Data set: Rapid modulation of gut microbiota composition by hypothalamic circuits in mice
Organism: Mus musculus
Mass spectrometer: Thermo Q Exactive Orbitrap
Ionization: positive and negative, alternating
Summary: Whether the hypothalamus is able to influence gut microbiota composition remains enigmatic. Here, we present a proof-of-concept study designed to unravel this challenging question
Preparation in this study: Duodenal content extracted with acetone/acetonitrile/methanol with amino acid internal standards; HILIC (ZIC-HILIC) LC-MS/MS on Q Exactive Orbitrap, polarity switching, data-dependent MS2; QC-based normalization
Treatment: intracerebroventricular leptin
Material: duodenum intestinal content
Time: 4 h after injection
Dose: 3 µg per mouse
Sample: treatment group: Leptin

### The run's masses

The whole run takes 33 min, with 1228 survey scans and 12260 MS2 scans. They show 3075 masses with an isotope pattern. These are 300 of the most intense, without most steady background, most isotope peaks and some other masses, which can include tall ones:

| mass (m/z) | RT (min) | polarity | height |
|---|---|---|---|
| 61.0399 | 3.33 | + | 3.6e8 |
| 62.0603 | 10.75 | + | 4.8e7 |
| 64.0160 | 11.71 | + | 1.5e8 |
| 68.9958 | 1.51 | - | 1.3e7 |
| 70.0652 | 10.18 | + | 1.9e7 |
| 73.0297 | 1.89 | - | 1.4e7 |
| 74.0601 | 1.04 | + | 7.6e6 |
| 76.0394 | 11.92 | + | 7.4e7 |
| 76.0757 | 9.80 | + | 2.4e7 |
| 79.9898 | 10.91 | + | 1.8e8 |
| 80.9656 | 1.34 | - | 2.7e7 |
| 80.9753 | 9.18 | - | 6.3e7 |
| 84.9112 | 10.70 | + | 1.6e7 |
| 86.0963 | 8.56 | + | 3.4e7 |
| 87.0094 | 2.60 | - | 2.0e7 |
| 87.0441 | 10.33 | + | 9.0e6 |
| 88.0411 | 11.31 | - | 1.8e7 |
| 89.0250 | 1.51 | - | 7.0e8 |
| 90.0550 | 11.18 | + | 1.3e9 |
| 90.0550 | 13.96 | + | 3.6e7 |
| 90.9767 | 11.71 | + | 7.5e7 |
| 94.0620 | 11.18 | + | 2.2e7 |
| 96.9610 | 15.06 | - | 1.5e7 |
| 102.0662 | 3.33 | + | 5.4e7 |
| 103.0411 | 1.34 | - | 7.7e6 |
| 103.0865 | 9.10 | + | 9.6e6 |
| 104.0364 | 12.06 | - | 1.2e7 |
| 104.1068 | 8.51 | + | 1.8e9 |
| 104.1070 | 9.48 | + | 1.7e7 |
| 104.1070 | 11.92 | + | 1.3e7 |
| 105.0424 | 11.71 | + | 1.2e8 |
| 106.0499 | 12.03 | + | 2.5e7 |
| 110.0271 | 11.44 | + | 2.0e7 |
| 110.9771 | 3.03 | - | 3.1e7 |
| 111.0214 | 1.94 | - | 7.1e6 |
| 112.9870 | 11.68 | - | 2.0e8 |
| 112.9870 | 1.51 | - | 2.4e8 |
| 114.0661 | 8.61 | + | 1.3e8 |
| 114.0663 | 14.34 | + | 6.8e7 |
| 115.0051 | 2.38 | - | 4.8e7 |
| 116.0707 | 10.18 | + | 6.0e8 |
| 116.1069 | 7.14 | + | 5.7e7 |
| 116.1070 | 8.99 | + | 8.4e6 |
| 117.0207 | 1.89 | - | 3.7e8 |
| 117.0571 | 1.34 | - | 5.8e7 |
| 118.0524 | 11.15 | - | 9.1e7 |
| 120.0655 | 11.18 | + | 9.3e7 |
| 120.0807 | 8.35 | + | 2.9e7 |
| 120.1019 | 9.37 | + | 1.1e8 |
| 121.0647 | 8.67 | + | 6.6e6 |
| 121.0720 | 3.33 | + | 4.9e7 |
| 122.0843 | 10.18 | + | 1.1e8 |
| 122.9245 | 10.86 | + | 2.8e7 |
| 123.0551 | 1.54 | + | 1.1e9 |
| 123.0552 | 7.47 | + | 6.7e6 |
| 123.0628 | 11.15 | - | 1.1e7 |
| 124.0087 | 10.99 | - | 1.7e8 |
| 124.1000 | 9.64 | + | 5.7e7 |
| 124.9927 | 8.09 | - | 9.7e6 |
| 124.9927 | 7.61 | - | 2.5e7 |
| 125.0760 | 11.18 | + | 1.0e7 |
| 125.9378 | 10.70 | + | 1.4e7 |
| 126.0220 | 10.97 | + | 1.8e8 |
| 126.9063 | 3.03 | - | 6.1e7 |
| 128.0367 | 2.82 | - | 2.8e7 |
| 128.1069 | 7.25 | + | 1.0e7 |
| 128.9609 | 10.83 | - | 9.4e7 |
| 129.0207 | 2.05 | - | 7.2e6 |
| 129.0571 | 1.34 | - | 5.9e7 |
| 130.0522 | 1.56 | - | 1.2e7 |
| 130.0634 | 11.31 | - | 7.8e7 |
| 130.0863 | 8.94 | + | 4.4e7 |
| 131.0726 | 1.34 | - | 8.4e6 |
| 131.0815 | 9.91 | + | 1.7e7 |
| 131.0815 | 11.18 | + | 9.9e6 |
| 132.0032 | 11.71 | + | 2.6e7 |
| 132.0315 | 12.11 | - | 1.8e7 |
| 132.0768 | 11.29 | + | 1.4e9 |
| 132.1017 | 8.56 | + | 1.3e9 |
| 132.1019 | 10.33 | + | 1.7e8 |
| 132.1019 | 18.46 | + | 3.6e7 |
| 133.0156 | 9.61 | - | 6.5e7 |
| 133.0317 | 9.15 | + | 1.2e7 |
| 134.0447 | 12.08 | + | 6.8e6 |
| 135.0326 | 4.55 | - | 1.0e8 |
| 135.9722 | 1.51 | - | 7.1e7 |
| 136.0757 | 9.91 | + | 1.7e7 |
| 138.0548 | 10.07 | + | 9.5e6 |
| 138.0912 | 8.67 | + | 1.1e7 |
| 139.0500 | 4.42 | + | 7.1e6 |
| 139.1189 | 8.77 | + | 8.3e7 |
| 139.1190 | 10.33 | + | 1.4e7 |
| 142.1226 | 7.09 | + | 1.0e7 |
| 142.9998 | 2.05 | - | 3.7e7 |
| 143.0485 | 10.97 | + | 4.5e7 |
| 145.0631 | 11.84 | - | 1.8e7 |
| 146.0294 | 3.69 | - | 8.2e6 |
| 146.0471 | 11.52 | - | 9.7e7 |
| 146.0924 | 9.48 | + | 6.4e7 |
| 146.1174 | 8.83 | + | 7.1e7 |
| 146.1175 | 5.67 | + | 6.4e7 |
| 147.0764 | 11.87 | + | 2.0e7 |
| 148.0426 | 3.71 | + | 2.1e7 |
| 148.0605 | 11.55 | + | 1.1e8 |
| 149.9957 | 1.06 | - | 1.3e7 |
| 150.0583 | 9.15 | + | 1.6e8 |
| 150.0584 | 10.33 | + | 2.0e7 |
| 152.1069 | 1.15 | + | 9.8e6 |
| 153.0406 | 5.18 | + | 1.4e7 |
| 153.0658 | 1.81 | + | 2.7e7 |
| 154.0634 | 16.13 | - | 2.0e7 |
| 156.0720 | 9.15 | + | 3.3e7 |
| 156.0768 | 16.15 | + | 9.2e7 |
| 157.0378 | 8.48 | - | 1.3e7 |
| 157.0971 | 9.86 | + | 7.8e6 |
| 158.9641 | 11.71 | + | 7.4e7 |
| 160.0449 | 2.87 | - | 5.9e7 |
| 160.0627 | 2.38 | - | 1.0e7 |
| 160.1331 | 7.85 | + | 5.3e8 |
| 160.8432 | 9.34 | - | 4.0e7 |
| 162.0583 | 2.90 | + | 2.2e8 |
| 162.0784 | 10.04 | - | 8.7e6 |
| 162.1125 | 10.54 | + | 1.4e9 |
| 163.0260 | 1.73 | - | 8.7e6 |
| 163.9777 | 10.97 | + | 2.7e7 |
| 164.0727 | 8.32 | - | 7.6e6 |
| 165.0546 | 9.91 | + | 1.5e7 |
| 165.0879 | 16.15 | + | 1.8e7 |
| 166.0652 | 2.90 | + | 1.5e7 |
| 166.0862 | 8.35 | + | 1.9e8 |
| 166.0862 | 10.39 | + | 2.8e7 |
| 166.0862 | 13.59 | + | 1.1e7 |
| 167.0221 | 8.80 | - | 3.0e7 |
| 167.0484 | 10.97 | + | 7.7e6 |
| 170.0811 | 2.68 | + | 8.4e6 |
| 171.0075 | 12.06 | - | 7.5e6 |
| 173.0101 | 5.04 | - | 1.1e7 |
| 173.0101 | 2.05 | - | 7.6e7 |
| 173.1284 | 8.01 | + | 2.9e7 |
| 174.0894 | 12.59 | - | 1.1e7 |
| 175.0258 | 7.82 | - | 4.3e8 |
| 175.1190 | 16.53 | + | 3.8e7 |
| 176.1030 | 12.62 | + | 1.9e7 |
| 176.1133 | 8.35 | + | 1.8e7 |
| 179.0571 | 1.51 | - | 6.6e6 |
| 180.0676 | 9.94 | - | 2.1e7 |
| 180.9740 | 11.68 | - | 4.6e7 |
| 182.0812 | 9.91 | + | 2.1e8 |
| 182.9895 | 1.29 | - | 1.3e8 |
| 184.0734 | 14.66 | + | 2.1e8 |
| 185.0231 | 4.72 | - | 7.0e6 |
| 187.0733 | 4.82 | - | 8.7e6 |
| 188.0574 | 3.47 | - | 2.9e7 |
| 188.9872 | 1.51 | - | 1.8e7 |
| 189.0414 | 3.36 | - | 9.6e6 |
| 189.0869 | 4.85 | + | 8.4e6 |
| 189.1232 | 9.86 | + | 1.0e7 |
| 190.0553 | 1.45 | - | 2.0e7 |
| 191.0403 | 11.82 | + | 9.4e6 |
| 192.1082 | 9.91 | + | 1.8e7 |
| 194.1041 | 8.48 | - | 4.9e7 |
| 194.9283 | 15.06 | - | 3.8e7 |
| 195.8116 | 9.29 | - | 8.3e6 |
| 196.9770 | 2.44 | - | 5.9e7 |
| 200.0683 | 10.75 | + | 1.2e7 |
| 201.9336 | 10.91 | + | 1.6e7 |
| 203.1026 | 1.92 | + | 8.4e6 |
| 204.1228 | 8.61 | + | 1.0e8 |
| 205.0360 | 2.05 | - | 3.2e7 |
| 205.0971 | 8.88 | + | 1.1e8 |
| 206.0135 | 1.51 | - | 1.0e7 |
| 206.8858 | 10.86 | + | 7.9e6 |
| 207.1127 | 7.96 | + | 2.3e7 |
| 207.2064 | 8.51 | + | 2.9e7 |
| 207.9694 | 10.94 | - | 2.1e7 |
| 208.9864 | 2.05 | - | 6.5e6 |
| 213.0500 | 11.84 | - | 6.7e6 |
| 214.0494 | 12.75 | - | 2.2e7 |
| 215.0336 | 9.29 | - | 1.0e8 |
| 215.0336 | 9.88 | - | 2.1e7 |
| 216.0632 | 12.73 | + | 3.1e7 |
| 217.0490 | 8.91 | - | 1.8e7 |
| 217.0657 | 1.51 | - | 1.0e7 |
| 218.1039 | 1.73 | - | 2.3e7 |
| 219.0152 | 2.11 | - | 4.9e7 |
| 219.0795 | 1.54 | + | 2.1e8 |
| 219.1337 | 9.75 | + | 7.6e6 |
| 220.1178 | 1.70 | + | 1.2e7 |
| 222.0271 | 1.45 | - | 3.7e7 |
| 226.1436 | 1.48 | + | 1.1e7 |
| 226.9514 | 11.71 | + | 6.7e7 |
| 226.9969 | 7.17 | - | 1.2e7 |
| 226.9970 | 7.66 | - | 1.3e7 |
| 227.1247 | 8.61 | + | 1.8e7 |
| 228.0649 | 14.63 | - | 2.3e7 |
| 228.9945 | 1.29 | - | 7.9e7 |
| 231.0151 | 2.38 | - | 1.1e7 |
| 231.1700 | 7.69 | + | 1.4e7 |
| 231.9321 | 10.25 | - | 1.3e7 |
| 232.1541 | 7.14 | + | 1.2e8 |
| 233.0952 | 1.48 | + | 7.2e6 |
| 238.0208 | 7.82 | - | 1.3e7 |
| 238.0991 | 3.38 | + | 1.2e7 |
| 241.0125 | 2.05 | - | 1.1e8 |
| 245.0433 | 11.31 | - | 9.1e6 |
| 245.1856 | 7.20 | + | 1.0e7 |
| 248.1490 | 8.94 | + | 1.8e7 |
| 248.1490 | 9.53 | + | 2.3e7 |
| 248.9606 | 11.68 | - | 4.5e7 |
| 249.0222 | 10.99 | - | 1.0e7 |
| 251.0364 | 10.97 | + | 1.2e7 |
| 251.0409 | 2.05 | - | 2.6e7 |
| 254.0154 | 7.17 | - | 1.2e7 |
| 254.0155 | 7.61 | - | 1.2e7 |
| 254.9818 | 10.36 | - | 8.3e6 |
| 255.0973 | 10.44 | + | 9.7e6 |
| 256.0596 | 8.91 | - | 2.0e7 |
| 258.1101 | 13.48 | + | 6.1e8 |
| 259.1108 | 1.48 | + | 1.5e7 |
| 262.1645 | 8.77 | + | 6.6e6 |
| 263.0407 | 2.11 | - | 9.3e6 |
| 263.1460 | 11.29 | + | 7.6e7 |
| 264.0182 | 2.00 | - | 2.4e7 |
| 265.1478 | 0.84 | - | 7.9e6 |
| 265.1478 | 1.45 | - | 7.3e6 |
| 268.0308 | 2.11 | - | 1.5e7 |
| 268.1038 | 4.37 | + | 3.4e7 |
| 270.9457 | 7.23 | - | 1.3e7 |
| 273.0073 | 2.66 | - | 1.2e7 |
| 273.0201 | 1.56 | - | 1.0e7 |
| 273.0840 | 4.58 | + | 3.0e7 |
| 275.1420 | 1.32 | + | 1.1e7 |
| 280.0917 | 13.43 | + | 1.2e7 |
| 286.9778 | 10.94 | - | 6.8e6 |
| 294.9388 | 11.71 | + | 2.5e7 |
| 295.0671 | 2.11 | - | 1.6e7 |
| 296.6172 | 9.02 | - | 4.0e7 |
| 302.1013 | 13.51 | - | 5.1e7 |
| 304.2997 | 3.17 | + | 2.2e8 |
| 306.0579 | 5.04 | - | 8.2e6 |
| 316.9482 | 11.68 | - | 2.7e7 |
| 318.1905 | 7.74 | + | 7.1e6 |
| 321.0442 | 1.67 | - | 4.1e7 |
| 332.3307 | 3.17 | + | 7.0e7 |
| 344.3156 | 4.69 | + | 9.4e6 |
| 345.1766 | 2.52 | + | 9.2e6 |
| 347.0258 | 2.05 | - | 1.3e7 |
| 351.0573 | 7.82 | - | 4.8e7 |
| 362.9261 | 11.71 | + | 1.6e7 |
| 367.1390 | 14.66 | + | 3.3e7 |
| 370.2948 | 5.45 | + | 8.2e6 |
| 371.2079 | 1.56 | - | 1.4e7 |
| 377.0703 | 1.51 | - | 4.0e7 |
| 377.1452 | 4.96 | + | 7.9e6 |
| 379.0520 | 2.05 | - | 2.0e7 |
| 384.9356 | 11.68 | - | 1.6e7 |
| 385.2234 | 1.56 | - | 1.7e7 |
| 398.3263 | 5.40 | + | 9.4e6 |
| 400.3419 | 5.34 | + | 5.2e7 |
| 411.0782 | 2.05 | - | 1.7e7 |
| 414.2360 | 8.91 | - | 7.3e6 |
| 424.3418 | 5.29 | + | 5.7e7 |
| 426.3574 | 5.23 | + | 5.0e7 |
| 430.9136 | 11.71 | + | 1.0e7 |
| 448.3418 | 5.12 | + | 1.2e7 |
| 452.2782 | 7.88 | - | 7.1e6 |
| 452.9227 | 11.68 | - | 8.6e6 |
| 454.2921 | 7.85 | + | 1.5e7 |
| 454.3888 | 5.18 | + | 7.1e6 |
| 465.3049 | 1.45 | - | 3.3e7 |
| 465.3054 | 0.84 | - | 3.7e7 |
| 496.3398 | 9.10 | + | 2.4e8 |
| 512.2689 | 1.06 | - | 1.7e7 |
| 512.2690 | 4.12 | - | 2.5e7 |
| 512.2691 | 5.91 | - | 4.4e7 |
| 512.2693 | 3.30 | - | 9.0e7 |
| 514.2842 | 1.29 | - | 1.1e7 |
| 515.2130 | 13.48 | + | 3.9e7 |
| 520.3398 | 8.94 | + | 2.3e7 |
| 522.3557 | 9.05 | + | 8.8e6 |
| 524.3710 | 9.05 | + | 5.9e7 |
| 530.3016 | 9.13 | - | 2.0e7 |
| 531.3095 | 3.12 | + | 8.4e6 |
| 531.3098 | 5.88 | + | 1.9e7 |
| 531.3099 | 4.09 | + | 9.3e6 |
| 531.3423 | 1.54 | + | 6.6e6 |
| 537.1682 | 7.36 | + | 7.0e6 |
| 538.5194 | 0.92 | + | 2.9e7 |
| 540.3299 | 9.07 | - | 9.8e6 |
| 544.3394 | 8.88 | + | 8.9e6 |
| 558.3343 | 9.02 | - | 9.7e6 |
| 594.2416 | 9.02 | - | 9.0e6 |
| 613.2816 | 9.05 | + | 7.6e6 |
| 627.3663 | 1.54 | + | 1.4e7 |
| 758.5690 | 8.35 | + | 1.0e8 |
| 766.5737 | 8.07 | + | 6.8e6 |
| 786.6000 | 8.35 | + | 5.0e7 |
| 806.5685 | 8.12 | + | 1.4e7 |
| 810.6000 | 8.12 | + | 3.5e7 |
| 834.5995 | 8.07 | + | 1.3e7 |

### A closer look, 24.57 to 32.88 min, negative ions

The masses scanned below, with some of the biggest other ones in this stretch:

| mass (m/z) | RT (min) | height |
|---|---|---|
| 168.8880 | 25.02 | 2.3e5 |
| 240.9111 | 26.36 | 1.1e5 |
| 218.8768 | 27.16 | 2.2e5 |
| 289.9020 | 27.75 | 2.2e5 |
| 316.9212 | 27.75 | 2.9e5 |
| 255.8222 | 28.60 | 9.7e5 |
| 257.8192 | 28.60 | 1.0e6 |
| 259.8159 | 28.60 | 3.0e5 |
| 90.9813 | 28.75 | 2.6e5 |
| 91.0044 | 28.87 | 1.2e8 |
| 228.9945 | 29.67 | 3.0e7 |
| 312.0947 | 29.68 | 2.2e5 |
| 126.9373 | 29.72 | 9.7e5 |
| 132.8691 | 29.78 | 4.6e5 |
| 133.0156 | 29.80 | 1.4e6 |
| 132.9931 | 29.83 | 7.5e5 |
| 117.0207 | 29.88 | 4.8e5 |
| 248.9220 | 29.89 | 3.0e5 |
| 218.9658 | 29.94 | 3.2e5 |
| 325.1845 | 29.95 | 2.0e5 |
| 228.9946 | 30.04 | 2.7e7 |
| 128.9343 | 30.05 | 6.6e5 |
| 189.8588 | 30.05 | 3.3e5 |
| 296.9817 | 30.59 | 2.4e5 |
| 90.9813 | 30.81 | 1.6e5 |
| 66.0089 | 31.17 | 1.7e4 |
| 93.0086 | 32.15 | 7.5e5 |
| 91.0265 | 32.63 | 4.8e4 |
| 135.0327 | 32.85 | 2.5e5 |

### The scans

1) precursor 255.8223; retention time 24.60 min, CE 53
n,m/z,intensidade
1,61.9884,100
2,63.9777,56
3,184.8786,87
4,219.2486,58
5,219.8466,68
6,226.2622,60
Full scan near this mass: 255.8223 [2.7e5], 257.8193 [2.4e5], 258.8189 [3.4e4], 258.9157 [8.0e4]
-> Reads as inorganic or metal-containing ion. A better scan would help confirm this. (p = 0.78)

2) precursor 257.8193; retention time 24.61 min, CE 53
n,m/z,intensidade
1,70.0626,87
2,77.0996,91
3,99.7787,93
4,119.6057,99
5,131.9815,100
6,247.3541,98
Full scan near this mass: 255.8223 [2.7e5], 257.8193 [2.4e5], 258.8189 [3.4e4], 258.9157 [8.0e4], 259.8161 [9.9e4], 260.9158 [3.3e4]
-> Reads as inorganic or metal-containing ion. A better scan would help confirm this. (p = 0.78)

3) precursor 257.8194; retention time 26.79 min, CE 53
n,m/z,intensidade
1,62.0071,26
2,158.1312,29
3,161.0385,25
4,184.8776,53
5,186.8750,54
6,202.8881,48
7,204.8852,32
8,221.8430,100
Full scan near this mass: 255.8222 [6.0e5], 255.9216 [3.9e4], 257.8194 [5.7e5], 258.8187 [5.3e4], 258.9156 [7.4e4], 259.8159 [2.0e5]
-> Reads as inorganic or metal-containing ion. (p = 0.80)

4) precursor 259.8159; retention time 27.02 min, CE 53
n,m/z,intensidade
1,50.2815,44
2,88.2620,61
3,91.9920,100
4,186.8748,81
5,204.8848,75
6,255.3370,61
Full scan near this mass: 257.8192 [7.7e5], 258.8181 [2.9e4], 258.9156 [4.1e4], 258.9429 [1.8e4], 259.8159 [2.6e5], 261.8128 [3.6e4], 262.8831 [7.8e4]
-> Reads as inorganic or metal-containing ion. A better scan would help confirm this. (p = 0.78)

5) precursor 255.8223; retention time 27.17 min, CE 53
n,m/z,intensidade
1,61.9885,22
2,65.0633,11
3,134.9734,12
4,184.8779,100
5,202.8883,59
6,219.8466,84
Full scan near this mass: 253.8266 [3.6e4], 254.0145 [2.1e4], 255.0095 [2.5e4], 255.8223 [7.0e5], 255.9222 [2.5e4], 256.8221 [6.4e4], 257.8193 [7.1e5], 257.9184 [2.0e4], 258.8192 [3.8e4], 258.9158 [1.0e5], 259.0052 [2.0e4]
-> Reads as inorganic or metal-containing ion. (p = 0.80)

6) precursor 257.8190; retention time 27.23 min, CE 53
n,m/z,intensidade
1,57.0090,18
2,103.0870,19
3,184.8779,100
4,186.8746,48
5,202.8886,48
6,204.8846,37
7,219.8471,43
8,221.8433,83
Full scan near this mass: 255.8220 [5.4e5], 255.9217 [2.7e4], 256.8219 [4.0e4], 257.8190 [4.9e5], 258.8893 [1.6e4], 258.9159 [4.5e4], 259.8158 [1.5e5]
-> Reads as inorganic or metal-containing ion. (p = 0.80)

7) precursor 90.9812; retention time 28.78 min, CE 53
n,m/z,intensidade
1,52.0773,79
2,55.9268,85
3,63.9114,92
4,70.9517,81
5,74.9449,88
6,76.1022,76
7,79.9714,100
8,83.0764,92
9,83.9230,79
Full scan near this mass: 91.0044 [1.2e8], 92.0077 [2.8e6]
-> Reads as inorganic or metal-containing ion. (p = 0.65) The spectrum may be mixed.

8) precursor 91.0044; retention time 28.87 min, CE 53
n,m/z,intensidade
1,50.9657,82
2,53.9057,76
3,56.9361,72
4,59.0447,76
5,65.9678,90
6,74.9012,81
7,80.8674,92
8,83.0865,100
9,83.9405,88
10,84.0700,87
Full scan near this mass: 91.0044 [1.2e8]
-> Reads as inorganic or metal-containing ion. (p = 0.65)

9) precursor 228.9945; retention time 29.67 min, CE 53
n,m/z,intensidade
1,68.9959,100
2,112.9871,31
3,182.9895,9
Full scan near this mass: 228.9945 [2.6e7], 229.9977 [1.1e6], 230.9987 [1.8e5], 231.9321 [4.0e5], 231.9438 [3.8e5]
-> Best ion formula, uncertain: C4H3F6O4-. (p = 0.84).
Peaks: 182.9895 C3HF6O2- (loss of CH2O2); 68.9959 CF3- (loss of C3H3F3O4)

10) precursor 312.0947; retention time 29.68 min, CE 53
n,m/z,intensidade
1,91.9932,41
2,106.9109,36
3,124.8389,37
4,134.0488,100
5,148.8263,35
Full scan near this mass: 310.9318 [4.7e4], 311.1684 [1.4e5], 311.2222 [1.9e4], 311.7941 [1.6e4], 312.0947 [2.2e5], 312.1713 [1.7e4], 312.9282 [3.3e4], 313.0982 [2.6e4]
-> [M+HCOO]- of C10H13N5O4; a weak lead is Adenosine, Nc1ncnc2c1ncn2C1OC(CO)C(O)C1O or something close to it. Much of the strong signal is not assigned to this ion.

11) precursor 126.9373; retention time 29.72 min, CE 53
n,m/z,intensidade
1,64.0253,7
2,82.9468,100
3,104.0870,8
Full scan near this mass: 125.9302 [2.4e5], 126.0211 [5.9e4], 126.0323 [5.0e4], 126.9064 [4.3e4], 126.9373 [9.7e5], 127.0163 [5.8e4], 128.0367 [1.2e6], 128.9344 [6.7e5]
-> Reads as inorganic or metal-containing ion. A better scan would help confirm this. (p = 0.78)

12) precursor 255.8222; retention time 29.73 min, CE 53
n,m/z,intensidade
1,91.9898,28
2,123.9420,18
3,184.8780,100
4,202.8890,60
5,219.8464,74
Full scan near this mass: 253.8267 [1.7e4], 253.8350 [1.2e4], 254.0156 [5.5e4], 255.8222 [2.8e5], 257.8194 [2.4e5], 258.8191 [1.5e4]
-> Reads as inorganic or metal-containing ion. (p = 0.80)

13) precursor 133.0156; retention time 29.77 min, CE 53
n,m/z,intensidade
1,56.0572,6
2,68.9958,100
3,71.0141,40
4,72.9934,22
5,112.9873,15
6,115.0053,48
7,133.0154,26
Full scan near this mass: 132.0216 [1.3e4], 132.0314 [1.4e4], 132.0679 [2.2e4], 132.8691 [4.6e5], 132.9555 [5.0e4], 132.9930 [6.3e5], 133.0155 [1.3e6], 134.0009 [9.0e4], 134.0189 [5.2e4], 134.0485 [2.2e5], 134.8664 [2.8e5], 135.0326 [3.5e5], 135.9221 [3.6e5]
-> Best ion formula, uncertain: C5HN4O-. A better scan would help confirm this. Much of the strong signal is not assigned to this ion.

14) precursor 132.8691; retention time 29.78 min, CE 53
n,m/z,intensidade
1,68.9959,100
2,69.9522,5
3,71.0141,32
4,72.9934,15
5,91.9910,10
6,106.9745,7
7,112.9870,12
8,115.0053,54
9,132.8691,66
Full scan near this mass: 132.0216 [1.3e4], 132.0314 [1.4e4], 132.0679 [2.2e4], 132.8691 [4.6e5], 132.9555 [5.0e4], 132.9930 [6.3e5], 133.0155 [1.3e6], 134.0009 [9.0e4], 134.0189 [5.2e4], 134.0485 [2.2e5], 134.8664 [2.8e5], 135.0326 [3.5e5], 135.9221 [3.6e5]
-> Not annotated. The spectrum may be mixed.

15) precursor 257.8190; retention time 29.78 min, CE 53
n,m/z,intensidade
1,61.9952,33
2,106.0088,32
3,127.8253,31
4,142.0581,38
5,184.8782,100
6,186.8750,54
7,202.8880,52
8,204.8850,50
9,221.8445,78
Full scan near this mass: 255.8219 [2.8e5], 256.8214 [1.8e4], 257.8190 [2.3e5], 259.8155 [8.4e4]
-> Reads as inorganic or metal-containing ion. (p = 0.80)

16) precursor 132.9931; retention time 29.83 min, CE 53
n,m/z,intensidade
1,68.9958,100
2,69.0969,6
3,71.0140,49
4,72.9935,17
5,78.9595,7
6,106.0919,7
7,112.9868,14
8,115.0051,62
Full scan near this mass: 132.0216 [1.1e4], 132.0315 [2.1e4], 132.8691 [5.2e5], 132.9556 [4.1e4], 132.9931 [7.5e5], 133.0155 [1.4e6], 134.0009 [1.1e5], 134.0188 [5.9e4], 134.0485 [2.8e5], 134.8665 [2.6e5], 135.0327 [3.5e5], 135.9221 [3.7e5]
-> Low-mass fragments fit 71.0140 C3H3O2-. The spectrum may be mixed.

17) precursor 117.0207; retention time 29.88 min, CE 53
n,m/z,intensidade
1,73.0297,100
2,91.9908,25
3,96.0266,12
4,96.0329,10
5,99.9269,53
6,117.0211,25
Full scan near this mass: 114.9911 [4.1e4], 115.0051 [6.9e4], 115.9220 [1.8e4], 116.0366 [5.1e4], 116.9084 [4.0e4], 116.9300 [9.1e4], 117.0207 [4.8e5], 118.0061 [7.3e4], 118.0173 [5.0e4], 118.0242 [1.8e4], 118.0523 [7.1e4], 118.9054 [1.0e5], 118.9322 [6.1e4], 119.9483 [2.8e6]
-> Reads as inorganic or metal-containing ion. A better scan would help confirm this. (p = 0.78)

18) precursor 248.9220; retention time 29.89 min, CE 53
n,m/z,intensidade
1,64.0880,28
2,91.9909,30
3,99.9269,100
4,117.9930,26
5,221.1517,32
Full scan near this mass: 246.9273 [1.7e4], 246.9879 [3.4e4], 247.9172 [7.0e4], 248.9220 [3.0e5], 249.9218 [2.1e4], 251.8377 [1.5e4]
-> Reads as inorganic or metal-containing ion. A better scan would help confirm this. (p = 0.78)

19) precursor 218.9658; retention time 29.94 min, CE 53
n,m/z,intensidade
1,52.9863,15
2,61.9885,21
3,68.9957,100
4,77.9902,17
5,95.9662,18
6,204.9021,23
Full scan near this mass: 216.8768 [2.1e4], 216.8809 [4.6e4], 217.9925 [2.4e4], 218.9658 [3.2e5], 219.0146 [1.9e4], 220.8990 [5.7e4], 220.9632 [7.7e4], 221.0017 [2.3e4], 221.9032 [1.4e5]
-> Best ion formula, uncertain: C3H2ClF6O2-. A better scan would help confirm this. (p = 0.83).
Peaks: 68.9957 CF3- (loss of C2H2ClF3O2)

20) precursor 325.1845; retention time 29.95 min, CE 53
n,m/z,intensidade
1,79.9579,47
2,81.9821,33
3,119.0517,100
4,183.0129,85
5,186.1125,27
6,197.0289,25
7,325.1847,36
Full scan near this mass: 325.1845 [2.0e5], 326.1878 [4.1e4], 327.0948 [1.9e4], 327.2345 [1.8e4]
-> Likely formula C18H30O3S ([M-H]-, ion C18H29O3S-).

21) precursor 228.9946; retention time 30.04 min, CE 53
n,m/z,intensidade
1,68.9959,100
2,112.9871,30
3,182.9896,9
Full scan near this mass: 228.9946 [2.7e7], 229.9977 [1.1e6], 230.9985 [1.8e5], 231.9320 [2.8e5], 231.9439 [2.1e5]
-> Best ion formula, uncertain: C4H3F6O4-. (p = 0.84).
Peaks: 182.9896 C3HF6O2- (loss of CH2O2); 68.9959 CF3- (loss of C3H3F3O4)

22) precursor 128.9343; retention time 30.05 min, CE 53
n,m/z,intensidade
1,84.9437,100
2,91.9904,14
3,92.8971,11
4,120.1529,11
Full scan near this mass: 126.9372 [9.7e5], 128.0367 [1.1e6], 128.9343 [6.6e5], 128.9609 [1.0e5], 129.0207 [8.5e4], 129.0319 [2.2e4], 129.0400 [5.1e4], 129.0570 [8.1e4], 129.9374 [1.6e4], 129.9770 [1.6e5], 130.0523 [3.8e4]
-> Reads as inorganic or metal-containing ion. (p = 0.65)

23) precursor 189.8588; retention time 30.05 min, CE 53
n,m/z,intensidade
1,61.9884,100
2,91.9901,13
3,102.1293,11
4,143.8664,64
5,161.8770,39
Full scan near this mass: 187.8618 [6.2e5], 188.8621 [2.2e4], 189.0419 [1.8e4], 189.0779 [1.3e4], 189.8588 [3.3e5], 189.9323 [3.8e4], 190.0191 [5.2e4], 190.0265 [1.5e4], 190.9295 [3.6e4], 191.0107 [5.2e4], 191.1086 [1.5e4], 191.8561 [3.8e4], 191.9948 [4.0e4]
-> Reads as inorganic or metal-containing ion. A better scan would help confirm this. (p = 0.78)

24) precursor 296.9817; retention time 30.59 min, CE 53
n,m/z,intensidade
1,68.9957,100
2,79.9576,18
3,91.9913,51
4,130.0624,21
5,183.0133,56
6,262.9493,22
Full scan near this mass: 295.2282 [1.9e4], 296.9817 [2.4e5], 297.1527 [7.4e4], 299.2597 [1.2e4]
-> Best ion formula, uncertain: C5H4F6NaO6-. This ion alone may not settle the call. (p = 0.77)

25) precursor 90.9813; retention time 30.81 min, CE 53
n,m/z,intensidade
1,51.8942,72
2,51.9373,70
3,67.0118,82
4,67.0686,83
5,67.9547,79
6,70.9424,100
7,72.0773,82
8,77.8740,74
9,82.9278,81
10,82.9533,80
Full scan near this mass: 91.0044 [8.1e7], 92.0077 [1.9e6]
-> Reads as inorganic or metal-containing ion. (p = 0.65) The spectrum may be mixed.

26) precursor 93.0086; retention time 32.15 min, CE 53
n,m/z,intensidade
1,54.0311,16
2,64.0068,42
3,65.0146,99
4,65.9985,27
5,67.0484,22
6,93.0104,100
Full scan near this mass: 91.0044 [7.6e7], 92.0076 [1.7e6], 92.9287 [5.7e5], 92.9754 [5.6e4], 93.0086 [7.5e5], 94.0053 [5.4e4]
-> Neutral losses: HCN to 65.9985, CO to 65.0146.

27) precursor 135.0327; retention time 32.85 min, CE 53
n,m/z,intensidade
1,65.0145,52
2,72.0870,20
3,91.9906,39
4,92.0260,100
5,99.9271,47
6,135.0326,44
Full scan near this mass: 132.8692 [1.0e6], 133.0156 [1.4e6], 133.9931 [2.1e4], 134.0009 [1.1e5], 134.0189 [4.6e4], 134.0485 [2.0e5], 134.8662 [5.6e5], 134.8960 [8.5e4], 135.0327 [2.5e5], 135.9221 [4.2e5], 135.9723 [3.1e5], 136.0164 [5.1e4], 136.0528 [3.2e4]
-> Neutral losses: HNCO to 92.0260. Low-mass fragments fit 92.0260 C4H2N3-. The spectrum may be mixed.

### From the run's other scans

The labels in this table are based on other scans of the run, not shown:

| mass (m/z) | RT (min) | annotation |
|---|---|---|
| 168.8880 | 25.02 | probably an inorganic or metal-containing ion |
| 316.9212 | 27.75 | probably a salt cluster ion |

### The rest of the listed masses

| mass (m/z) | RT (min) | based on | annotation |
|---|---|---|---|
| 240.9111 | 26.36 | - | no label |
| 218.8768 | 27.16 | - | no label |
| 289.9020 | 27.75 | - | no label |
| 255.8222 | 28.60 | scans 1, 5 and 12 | probably an inorganic or metal-containing ion |
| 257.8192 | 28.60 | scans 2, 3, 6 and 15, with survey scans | probably an isotope peak of 255.8222 |
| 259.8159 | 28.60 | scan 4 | probably an inorganic or metal-containing ion |
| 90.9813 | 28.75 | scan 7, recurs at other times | probably an inorganic or metal-containing ion (perhaps background, or a peak's tail) |
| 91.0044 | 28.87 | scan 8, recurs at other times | probably an inorganic or metal-containing ion (perhaps background, or a peak's tail) |
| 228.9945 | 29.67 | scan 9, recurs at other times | tentatively C4H3F6O4- (perhaps background, or a peak's tail) |
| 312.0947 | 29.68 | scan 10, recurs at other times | tentatively Adenosine or an isomer, C10H13N5O4 [M+HCOO]- (the spectrum may be mixed) (perhaps background, or a peak's tail) |
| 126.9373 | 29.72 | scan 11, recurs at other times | probably an inorganic or metal-containing ion (perhaps background, or a peak's tail) |
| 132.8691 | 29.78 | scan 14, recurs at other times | no label (perhaps background, or a peak's tail) |
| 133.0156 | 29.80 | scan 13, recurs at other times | tentatively C5HN4O- (the spectrum may be mixed) (perhaps background, or a peak's tail) |
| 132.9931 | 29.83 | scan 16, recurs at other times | no label (perhaps background, or a peak's tail) |
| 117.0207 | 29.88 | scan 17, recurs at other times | probably an inorganic or metal-containing ion (perhaps background, or a peak's tail) |
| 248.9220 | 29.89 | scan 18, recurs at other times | probably an inorganic or metal-containing ion (perhaps background, or a peak's tail) |
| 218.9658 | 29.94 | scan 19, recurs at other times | tentatively C3H2ClF6O2- (perhaps background, or a peak's tail) |
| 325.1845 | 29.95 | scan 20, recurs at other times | probably C18H30O3S [M-H]- (perhaps background, or a peak's tail) |
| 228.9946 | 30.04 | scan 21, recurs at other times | tentatively C4H3F6O4- (perhaps background, or a peak's tail) |
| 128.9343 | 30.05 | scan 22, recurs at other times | probably an inorganic or metal-containing ion (perhaps background, or a peak's tail) |
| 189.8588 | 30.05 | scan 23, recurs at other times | probably an inorganic or metal-containing ion (perhaps background, or a peak's tail) |
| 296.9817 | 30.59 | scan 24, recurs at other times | tentatively C5H4F6NaO6- (perhaps background, or a peak's tail) |
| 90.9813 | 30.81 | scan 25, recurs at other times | probably an inorganic or metal-containing ion (perhaps background, or a peak's tail) |
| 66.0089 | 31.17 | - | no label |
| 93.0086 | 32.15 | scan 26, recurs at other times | no label (perhaps background, or a peak's tail) |
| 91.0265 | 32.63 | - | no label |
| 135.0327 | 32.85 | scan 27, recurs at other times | no label (perhaps background, or a peak's tail) |